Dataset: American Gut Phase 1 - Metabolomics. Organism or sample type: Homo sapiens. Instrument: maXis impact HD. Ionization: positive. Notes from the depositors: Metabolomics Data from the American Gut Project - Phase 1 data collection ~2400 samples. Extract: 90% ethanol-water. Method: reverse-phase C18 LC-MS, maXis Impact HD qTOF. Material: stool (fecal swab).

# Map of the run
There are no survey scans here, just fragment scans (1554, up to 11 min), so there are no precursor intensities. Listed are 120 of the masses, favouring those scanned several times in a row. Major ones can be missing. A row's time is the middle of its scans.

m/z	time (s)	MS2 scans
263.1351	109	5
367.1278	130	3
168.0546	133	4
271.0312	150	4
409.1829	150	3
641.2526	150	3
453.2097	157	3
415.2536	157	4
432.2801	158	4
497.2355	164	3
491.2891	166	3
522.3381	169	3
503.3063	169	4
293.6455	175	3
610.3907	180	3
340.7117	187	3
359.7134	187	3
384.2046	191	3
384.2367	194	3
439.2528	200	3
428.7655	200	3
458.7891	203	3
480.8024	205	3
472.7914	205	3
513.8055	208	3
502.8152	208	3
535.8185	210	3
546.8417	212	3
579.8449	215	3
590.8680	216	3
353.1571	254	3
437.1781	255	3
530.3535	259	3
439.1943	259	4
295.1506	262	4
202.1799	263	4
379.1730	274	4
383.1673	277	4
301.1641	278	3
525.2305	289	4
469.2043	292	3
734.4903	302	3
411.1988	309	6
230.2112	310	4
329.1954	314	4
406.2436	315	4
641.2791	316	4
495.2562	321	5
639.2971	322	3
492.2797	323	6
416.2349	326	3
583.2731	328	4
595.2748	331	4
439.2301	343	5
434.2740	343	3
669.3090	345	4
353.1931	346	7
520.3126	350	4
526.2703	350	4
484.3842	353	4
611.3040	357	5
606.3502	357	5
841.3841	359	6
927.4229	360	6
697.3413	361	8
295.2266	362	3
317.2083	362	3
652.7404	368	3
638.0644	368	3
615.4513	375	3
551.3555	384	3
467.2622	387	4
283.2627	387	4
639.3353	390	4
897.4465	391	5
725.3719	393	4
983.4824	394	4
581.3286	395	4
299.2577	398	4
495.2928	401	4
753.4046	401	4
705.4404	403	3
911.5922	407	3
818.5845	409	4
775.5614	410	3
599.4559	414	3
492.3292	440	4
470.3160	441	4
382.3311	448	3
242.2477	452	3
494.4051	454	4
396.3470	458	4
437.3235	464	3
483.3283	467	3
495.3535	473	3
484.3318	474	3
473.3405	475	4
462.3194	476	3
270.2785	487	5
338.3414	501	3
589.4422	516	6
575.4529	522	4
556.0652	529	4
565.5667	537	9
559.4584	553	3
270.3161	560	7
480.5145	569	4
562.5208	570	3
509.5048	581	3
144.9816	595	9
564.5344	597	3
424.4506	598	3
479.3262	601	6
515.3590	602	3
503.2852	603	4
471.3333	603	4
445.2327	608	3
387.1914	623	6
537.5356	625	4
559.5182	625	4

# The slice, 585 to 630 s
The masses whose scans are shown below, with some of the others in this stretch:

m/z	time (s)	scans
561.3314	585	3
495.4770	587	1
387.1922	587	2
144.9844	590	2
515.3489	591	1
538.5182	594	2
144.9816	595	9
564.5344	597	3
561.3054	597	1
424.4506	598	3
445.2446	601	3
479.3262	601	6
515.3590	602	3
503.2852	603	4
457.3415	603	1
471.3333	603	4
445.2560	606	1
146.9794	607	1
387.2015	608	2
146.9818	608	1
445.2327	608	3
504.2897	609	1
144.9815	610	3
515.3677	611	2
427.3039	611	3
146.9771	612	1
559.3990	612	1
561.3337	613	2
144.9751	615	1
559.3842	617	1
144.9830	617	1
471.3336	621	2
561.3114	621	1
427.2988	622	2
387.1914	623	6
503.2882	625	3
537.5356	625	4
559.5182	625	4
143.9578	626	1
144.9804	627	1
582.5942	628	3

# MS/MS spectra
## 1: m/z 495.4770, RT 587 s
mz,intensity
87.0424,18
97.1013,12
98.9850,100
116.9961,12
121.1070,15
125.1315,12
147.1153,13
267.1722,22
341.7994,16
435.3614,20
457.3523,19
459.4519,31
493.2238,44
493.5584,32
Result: Tentative composition C32H63O3+. A better scan would help confirm this.

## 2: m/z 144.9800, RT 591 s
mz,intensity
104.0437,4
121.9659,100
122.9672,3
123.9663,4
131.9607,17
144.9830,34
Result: Likely inorganic or metal-containing ion.

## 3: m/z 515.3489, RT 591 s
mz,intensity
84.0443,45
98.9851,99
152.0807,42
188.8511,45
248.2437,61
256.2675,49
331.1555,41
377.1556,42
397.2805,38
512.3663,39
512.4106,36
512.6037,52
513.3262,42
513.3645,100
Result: By mass alone: 152.0807 C7H10N3O+, 84.0443 C4H6NO+. Often a marker: 84.0443 (glutamate or glutamine fragment); isomers are possible.

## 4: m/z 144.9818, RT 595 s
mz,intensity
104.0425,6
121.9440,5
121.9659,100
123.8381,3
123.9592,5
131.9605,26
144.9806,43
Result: Likely inorganic or metal-containing ion.

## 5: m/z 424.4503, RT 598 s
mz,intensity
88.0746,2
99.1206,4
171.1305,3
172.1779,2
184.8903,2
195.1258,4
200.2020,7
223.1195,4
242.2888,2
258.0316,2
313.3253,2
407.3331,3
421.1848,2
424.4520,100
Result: Tentative composition C28H58NO+. A better scan would help confirm this.

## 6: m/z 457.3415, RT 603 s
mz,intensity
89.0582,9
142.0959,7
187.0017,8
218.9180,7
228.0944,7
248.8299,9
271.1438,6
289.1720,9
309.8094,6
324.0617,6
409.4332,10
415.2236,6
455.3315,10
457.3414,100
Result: Tentative composition C28H45N2O3+. A better scan would help confirm this.

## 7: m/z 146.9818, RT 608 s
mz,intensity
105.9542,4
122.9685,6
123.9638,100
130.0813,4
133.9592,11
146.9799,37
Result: Likely inorganic or metal-containing ion.

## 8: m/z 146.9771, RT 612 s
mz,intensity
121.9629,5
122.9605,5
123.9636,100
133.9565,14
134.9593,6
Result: Likely inorganic or metal-containing ion.

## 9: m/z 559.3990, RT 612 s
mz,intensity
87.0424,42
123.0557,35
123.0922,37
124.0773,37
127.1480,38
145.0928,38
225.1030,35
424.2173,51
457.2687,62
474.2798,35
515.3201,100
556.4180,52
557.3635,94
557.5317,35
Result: By mass alone: 127.1480 C9H19+, 123.0922 C7H11N2+.

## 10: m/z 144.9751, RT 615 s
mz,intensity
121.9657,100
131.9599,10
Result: Likely inorganic or metal-containing ion. A better scan would help confirm this.

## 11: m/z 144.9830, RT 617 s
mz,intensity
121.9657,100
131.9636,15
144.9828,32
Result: Likely inorganic or metal-containing ion.

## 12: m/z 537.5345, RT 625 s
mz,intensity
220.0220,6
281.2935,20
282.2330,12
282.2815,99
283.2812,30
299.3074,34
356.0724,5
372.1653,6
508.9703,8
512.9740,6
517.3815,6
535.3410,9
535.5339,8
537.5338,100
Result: Tentative composition C34H69N2O2+.

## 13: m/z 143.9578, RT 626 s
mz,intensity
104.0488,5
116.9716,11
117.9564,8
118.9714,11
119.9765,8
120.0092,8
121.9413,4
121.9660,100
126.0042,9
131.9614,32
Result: Likely inorganic or metal-containing ion. A better scan would help confirm this.

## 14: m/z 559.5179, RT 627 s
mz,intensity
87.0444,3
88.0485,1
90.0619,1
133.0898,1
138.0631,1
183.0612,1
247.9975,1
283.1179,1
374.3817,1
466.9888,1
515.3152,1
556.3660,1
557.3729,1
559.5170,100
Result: Tentative composition C34H68N2NaO2+. Another ion of the same compound would help confirm this.

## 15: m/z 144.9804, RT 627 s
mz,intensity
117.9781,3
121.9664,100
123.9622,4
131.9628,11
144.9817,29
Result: Likely inorganic or metal-containing ion.

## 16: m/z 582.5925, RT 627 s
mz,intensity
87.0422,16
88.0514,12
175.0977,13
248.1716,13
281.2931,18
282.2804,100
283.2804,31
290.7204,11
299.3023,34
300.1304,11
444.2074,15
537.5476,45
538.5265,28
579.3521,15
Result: Tentative composition C36H76N3O2+. A better scan would help confirm this.

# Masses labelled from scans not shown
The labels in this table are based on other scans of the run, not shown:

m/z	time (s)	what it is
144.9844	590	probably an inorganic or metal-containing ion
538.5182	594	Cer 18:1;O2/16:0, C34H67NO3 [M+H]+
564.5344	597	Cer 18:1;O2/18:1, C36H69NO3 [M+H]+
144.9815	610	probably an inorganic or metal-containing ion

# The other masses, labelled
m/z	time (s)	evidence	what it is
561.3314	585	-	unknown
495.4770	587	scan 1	tentatively C32H63O3+
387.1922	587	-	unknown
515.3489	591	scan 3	unknown
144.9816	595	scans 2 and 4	probably an inorganic or metal-containing ion
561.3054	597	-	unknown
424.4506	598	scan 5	tentatively C28H58NO+
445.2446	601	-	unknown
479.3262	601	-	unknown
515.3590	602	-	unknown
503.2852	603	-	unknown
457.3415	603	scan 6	tentatively C28H45N2O3+
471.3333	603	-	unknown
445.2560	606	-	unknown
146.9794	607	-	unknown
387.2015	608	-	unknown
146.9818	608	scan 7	probably an inorganic or metal-containing ion
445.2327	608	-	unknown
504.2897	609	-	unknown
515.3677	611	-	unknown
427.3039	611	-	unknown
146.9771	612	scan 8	probably an inorganic or metal-containing ion
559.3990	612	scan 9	unknown
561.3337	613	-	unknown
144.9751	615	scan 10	probably an inorganic or metal-containing ion
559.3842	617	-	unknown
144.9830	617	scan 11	probably an inorganic or metal-containing ion
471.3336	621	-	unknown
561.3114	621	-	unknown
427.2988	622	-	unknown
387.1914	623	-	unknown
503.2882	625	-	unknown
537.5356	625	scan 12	tentatively C34H69N2O2+
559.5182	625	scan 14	tentatively C34H68N2NaO2+
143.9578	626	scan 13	probably an inorganic or metal-containing ion
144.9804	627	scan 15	probably an inorganic or metal-containing ion
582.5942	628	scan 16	tentatively C36H76N3O2+